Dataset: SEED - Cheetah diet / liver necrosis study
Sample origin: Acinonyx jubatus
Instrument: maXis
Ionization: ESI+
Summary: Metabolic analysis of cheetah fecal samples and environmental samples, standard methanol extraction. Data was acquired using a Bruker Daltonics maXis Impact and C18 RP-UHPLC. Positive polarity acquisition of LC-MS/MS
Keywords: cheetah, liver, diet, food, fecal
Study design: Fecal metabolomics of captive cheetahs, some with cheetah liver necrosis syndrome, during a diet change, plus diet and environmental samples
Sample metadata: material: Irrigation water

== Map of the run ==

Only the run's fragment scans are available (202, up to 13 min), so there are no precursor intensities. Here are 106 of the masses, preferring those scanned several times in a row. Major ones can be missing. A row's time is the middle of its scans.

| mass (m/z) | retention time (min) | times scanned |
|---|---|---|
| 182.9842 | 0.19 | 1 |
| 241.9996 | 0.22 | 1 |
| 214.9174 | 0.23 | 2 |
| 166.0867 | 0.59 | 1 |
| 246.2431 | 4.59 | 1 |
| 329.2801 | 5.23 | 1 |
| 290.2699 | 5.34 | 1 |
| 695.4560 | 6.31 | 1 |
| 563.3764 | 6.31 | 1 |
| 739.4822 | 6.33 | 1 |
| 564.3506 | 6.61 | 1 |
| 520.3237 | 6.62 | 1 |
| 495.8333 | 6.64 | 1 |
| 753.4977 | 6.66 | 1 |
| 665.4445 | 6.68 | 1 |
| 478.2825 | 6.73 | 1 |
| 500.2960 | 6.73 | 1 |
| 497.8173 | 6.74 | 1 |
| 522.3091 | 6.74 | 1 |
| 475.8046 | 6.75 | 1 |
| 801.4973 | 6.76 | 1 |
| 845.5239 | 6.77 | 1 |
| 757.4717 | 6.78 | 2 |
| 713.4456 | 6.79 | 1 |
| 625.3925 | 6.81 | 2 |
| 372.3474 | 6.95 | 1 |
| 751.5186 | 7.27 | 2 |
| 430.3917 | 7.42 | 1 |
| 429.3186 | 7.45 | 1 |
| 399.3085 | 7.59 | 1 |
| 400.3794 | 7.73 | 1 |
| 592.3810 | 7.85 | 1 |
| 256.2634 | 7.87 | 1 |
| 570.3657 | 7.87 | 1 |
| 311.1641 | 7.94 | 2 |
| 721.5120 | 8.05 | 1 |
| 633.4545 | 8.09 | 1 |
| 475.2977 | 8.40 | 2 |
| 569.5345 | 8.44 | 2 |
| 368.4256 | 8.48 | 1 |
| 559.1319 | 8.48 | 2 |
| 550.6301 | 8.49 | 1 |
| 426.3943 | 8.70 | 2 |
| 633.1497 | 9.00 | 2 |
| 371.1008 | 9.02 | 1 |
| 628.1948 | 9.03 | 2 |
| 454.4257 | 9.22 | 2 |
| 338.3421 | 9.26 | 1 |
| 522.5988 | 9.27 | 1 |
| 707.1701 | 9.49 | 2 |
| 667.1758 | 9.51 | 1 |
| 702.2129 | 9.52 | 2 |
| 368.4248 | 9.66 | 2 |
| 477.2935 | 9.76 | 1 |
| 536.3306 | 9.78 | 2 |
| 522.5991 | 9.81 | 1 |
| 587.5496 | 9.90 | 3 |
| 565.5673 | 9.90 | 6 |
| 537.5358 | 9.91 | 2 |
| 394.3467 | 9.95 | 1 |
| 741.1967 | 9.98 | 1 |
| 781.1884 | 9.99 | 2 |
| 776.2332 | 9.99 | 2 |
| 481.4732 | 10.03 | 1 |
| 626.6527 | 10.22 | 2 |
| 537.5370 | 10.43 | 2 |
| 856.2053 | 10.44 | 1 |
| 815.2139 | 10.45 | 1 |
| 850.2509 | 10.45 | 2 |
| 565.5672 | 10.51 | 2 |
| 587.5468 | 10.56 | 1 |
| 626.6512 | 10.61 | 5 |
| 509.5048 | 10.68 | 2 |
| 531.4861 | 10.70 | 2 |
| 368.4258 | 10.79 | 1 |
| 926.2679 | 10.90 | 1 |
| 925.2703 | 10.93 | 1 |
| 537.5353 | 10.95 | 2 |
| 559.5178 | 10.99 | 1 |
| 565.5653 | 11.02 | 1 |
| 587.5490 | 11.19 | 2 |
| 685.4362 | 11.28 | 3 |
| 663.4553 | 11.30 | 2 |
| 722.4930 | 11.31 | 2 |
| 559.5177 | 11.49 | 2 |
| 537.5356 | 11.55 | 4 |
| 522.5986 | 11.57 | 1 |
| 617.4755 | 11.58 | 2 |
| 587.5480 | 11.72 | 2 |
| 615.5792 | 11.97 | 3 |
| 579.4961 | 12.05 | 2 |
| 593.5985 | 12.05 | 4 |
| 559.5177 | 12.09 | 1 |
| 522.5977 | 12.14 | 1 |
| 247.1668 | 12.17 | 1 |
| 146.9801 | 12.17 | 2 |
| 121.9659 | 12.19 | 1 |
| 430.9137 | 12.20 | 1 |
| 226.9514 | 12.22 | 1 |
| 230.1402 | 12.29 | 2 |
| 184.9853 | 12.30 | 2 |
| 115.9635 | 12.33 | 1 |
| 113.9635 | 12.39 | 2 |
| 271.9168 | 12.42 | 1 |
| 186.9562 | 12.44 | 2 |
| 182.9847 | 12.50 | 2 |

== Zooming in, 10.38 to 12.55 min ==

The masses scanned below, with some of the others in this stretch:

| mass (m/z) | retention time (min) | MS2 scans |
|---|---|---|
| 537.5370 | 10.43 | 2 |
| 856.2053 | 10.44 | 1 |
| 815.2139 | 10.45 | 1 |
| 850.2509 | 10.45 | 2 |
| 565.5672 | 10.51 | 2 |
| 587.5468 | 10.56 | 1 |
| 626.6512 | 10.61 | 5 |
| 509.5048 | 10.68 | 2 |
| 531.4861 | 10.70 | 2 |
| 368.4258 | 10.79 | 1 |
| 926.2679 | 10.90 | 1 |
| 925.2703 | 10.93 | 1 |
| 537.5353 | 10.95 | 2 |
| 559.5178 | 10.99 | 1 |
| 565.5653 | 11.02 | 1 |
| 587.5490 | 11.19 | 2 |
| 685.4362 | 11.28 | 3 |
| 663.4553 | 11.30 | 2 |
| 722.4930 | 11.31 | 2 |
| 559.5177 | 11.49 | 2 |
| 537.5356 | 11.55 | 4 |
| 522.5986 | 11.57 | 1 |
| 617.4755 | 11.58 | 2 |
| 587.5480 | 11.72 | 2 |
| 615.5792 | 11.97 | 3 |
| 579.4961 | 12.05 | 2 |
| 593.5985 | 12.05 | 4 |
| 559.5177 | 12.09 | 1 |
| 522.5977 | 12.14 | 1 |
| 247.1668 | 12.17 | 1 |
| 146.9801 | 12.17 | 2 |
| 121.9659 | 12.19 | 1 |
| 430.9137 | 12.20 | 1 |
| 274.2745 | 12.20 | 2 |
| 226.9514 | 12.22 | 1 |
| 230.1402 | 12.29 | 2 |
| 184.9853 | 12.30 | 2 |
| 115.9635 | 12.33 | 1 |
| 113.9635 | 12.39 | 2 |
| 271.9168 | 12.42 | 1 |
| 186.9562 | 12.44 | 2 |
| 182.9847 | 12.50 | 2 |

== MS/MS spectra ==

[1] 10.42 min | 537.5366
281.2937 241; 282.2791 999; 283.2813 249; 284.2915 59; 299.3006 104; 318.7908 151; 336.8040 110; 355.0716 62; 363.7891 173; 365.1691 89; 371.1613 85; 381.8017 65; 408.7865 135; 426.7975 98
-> [M+H]+ of C34H68N2O2; a weak lead is N-[2-(hexadecanoylamino)ethyl]hexadecanamide, CCCCCCCCCCCCCCCC(=O)NCCNC(=O)CCCCCCCCCCCCCCC or something close to it.

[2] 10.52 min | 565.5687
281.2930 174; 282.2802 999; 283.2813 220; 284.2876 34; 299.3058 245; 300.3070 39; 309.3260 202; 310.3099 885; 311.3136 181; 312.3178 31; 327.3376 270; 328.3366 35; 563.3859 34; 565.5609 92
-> [M+H]+ of C36H72N2O2; probably N-[2-(hexadecanoylamino)ethyl]octadecanamide, CCCCCCCCCCCCCCCCCC(=O)NCCNC(=O)CCCCCCCCCCCCCCC or a near isomer. Confidence 0.73.
Peak formulas, by exact mass:
m/z 565.5609 C36H73N2O2+ (precursor)
m/z 327.3376 C20H43N2O+
m/z 310.3099 C20H40NO+
m/z 309.3260 C20H41N2+
m/z 299.3058 C18H39N2O+
m/z 282.2802 C18H36NO+

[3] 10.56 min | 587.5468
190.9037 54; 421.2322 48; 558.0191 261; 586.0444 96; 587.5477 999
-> Elutes with scan 2, and the two masses fit one molecule, C36H72N2O2, as [M+H]+ there and [M+Na]+ here. Without that clue: Reads as inorganic or metal-containing ion. This scan alone may not settle the call. Confidence 0.74.

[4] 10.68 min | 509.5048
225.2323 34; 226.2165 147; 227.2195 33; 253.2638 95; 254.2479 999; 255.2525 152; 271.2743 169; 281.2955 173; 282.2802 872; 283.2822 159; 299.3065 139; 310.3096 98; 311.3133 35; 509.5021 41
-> [M+H]+ of C32H64N2O2; a weak lead is N-[2-(tetradecanoylamino)ethyl]hexadecanamide, CCCCCCCCCCCCCCCC(=O)NCCNC(=O)CCCCCCCCCCCCC or something close to it. Confidence 0.50. Likely class: Fatty Acyls.
Peak formulas, by exact mass:
m/z 509.5021 C32H65N2O2+ (precursor)
m/z 310.3096 C20H40NO+
m/z 299.3065 C18H39N2O+
m/z 282.2802 C18H36NO+
m/z 281.2955 C18H37N2+
m/z 271.2743 C16H35N2O+
m/z 254.2479 C16H32NO+
m/z 253.2638 C16H33N2+
m/z 226.2165 C14H28NO+

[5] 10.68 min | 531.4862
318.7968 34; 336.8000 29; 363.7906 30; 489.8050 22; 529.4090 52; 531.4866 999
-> Appears at about the same time as scan 4, and together they fit one molecule, C32H64N2O2, as [M+H]+ there and [M+Na]+ here. The ion is then C32H64N2NaO2+.

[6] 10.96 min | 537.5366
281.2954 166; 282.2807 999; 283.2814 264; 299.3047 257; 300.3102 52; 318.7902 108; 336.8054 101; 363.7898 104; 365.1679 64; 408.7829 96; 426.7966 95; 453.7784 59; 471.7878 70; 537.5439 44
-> [M+H]+ of C34H68N2O2; a weak lead is N-[2-(hexadecanoylamino)ethyl]hexadecanamide, CCCCCCCCCCCCCCCC(=O)NCCNC(=O)CCCCCCCCCCCCCCC or something close to it. Confidence 0.68. Likely class: Fatty Acyls. This scan alone may not settle the call.
Peak formulas, by exact mass:
m/z 299.3047 C18H39N2O+
m/z 282.2807 C18H36NO+
m/z 281.2954 C18H37N2+

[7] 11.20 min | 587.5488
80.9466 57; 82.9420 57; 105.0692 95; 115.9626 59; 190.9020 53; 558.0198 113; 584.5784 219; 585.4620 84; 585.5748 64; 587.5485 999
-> Reads as inorganic or metal-containing ion. Confidence 0.65.

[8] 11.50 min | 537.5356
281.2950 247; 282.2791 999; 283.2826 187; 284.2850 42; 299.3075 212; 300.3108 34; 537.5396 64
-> [M+H]+ of C34H68N2O2; a weak lead is N-[2-(hexadecanoylamino)ethyl]hexadecanamide, CCCCCCCCCCCCCCCC(=O)NCCNC(=O)CCCCCCCCCCCCCCC or something close to it. Confidence 0.68. Likely class: Fatty Acyls.
Peak formulas, by exact mass:
m/z 537.5396 C34H69N2O2+ (precursor)
m/z 299.3075 C18H39N2O+
m/z 282.2791 C18H36NO+
m/z 281.2950 C18H37N2+

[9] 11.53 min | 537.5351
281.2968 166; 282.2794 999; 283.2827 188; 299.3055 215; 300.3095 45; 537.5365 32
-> [M+H]+ of C34H68N2O2; a weak lead is N-[2-(hexadecanoylamino)ethyl]hexadecanamide, CCCCCCCCCCCCCCCC(=O)NCCNC(=O)CCCCCCCCCCCCCCC or something close to it. Confidence 0.68. Likely class: Fatty Acyls.
Peak formulas, by exact mass:
m/z 537.5365 C34H69N2O2+ (precursor)
m/z 299.3055 C18H39N2O+
m/z 282.2794 C18H36NO+
m/z 281.2968 C18H37N2+

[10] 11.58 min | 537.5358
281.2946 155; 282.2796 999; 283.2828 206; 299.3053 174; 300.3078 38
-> [M+H]+ of C34H68N2O2; a weak lead is N-[2-(hexadecanoylamino)ethyl]hexadecanamide, CCCCCCCCCCCCCCCC(=O)NCCNC(=O)CCCCCCCCCCCCCCC or something close to it. Confidence 0.68.
Peak formulas, by exact mass:
m/z 299.3053 C18H39N2O+
m/z 282.2796 C18H36NO+
m/z 281.2946 C18H37N2+

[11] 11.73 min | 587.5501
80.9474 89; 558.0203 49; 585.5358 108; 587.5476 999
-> Reads as inorganic or metal-containing ion. Confidence 0.80.

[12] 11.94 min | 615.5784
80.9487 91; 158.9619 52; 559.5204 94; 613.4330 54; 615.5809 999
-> The ion is C38H76N2NaO2+. Another ion of the same compound would help confirm this.

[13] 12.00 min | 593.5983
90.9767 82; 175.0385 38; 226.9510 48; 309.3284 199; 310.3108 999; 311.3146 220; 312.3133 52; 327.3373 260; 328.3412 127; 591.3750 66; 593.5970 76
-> [M+H]+ of C38H76N2O2; probably CCCCCCCCCCCCCCCCCC(=O)NCCNC(=O)CCCCCCCCCCCCCCCCC or a near isomer. Confidence 0.75. Likely class: Fatty Acyls.
Peak formulas, by exact mass:
m/z 593.5970 C38H77N2O2+ (precursor)
m/z 327.3373 C20H43N2O+
m/z 310.3108 C20H40NO+
m/z 309.3284 C20H41N2+

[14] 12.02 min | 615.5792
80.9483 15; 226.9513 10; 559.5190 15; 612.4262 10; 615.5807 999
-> Reads as inorganic or metal-containing ion. This scan alone may not settle the call. Confidence 0.78.

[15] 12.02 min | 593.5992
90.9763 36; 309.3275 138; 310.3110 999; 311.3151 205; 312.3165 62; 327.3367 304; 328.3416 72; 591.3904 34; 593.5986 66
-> [M+H]+ of C38H76N2O2; probably CCCCCCCCCCCCCCCCCC(=O)NCCNC(=O)CCCCCCCCCCCCCCCCC or a near isomer. Confidence 0.75.
Peak formulas, by exact mass:
m/z 593.5986 C38H77N2O2+ (precursor)
m/z 327.3367 C20H43N2O+
m/z 310.3110 C20H40NO+
m/z 309.3275 C20H41N2+

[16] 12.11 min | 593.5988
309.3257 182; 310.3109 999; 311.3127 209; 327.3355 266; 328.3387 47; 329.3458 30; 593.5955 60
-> [M+H]+ of C38H76N2O2; probably CCCCCCCCCCCCCCCCCC(=O)NCCNC(=O)CCCCCCCCCCCCCCCCC or a near isomer. Confidence 0.75. Likely class: Fatty Acyls.
Peak formulas, by exact mass:
m/z 593.5955 C38H77N2O2+ (precursor)
m/z 327.3355 C20H43N2O+
m/z 310.3109 C20H40NO+
m/z 309.3257 C20H41N2+

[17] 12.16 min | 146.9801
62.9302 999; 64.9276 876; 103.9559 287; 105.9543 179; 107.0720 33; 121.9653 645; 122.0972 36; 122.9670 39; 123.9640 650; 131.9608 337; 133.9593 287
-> Reads as inorganic or metal-containing ion. Confidence 0.80.

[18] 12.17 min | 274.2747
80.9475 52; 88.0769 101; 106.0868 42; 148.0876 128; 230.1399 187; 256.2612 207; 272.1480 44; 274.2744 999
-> The ion is C16H36NO2+. This scan alone may not settle the call.

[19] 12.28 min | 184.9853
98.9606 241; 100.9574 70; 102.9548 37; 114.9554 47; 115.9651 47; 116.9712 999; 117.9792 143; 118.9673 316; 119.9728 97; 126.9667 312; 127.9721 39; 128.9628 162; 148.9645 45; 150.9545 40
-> Reads as inorganic or metal-containing ion. Confidence 0.80.

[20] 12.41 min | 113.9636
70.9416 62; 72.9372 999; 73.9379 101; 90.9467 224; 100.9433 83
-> Reads as inorganic or metal-containing ion. Confidence 0.80.

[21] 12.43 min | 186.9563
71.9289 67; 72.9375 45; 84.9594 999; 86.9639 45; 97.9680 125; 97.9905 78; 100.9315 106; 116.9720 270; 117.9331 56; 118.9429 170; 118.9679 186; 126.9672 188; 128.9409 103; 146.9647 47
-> Reads as inorganic or metal-containing ion. Confidence 0.80.

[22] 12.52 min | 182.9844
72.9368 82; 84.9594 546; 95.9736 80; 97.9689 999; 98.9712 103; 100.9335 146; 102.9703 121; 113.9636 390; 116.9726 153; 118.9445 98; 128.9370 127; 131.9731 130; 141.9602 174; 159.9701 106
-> Reads as inorganic or metal-containing ion. Confidence 0.80.

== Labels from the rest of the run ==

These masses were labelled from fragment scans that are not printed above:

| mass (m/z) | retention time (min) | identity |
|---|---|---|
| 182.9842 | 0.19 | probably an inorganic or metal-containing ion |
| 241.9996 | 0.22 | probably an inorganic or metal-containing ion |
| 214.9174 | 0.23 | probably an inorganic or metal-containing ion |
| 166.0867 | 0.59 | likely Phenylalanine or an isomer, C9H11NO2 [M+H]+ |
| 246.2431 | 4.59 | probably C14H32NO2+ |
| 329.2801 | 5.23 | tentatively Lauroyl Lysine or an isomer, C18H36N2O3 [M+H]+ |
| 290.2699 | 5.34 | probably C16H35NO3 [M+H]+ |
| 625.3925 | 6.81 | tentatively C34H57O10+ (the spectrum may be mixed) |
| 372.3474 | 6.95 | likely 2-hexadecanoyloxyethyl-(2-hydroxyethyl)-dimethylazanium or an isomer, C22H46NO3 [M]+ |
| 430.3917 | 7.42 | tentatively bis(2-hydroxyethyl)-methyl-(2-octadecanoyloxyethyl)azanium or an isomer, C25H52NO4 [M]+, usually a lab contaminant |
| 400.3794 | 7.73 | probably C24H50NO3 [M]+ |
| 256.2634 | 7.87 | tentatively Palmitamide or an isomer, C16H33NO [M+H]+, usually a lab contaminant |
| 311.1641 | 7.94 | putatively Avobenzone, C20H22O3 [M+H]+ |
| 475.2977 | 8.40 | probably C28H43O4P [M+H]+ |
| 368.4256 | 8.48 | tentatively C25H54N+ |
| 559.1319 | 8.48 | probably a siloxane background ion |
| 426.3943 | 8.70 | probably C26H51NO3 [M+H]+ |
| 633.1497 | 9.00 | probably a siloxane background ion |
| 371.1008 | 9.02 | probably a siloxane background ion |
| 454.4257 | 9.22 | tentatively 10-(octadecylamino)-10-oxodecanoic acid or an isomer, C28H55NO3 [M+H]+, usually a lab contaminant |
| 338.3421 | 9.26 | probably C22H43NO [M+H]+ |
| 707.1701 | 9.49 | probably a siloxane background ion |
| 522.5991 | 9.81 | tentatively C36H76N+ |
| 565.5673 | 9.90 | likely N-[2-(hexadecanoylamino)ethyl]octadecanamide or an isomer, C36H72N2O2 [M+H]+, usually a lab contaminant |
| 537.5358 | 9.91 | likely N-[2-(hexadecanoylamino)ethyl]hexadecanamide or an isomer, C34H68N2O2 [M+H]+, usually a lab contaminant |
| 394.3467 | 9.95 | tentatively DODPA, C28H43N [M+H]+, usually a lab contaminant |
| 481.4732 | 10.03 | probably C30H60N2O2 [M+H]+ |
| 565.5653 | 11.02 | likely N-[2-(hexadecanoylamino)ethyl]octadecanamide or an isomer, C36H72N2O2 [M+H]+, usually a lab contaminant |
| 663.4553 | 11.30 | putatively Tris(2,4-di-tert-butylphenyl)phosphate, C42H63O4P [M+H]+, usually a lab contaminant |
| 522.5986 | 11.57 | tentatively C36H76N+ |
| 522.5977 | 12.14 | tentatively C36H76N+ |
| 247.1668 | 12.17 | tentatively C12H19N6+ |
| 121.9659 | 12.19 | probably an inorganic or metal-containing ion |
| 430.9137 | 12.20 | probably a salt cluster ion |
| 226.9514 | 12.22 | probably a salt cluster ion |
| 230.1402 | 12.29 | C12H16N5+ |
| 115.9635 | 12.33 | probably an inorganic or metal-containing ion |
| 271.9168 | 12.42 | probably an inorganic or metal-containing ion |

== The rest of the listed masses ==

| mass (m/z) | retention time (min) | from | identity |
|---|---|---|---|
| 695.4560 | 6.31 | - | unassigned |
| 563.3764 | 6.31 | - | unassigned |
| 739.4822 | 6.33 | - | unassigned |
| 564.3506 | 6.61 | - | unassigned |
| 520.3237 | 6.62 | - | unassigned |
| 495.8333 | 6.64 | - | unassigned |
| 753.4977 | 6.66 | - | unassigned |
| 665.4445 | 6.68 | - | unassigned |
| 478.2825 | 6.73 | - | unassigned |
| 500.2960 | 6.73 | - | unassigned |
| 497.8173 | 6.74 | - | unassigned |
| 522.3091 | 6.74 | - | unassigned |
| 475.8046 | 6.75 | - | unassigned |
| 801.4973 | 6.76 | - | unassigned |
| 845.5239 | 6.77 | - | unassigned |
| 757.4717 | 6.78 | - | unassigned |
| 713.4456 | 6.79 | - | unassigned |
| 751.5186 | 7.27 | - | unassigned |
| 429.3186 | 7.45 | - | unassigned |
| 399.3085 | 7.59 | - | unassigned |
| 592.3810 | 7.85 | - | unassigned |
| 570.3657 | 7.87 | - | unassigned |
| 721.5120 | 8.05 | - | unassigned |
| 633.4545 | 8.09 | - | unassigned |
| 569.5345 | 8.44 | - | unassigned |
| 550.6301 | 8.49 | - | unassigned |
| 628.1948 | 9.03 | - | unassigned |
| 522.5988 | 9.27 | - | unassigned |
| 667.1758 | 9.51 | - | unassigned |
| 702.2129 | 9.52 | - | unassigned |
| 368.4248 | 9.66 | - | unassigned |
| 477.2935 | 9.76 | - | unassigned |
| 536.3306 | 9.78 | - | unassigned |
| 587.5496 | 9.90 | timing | probably [M+Na]+ of the molecule that gives 565.5673 (likely N-[2-(hexadecanoylamino)ethyl]octadecanamide or an isomer), usually a lab contaminant |
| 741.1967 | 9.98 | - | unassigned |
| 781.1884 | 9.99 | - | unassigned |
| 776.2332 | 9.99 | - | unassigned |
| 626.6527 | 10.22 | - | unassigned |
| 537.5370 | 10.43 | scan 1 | tentatively N-[2-(hexadecanoylamino)ethyl]hexadecanamide or an isomer, C34H68N2O2 [M+H]+, usually a lab contaminant |
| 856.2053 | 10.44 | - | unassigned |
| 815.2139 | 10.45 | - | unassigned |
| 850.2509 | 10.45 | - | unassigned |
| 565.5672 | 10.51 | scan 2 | likely N-[2-(hexadecanoylamino)ethyl]octadecanamide or an isomer, C36H72N2O2 [M+H]+, usually a lab contaminant |
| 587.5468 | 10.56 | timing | probably [M+Na]+ of the molecule that gives 565.5672 (likely N-[2-(hexadecanoylamino)ethyl]octadecanamide or an isomer), usually a lab contaminant |
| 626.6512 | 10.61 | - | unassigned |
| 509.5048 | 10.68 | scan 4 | tentatively N-[2-(tetradecanoylamino)ethyl]hexadecanamide or an isomer, C32H64N2O2 [M+H]+, usually a lab contaminant |
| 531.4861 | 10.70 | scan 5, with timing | probably [M+Na]+ of the molecule that gives 509.5048 (C32H64N2O2), usually a lab contaminant |
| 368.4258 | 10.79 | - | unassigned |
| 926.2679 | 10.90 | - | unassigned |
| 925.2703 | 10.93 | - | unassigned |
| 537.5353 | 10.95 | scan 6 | tentatively N-[2-(hexadecanoylamino)ethyl]hexadecanamide or an isomer, C34H68N2O2 [M+H]+, usually a lab contaminant |
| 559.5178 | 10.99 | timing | probably [M+Na]+ of the molecule that gives 537.5353 (tentatively N-[2-(hexadecanoylamino)ethyl]hexadecanamide or an isomer), usually a lab contaminant |
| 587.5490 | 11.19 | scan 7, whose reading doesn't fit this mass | unassigned |
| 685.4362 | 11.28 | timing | probably [M+Na]+ of the molecule that gives 663.4553 (putatively Tris(2,4-di-tert-butylphenyl)phosphate), usually a lab contaminant |
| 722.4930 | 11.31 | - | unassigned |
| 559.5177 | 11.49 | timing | probably [M+Na]+ of the molecule that gives 537.5356 (tentatively N-[2-(hexadecanoylamino)ethyl]hexadecanamide or an isomer), usually a lab contaminant |
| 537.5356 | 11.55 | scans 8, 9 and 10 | tentatively N-[2-(hexadecanoylamino)ethyl]hexadecanamide or an isomer, C34H68N2O2 [M+H]+, usually a lab contaminant |
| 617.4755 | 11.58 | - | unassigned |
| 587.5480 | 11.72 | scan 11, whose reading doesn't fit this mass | unassigned |
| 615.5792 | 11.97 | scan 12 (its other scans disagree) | probably C38H76N2NaO2+ |
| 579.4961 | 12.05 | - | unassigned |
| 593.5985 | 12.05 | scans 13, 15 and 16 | likely CCCCCCCCCCCCCCCCCC(=O)NCCNC(=O)CCCCCCCCCCCCCCCCC or an isomer, C38H76N2O2 [M+H]+, usually a lab contaminant |
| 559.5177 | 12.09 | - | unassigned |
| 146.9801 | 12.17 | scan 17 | probably an inorganic or metal-containing ion |
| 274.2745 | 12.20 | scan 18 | probably C16H36NO2+ |
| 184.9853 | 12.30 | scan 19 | probably an inorganic or metal-containing ion |
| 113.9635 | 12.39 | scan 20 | probably an inorganic or metal-containing ion |
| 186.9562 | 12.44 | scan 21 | probably an inorganic or metal-containing ion |
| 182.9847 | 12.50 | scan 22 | probably an inorganic or metal-containing ion |

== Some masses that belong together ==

- At 9.90 min, 2 masses probably come from one molecule, likely N-[2-(hexadecanoylamino)ethyl]octadecanamide or an isomer (C36H72N2O2), usually a lab contaminant: 565.5673 [M+H]+ and 587.5496 [M+Na]+.
- At 10.51 min, 2 masses probably come from one molecule, likely N-[2-(hexadecanoylamino)ethyl]octadecanamide or an isomer (C36H72N2O2), usually a lab contaminant: 565.5672 [M+H]+ and 587.5468 [M+Na]+.
- At 10.68 min, 2 masses probably come from one molecule, tentatively N-[2-(tetradecanoylamino)ethyl]hexadecanamide or an isomer (C32H64N2O2), usually a lab contaminant: 509.5048 [M+H]+ and 531.4861 [M+Na]+.
- At 10.95 min, 2 masses probably come from one molecule, tentatively N-[2-(hexadecanoylamino)ethyl]hexadecanamide or an isomer (C34H68N2O2), usually a lab contaminant: 537.5353 [M+H]+ and 559.5178 [M+Na]+.
- At 11.30 min, 2 masses probably come from one molecule, putatively Tris(2,4-di-tert-butylphenyl)phosphate (C42H63O4P), usually a lab contaminant: 663.4553 [M+H]+ and 685.4362 [M+Na]+.
- At 11.55 min, 2 masses probably come from one molecule, tentatively N-[2-(hexadecanoylamino)ethyl]hexadecanamide or an isomer (C34H68N2O2), usually a lab contaminant: 537.5356 [M+H]+ and 559.5177 [M+Na]+.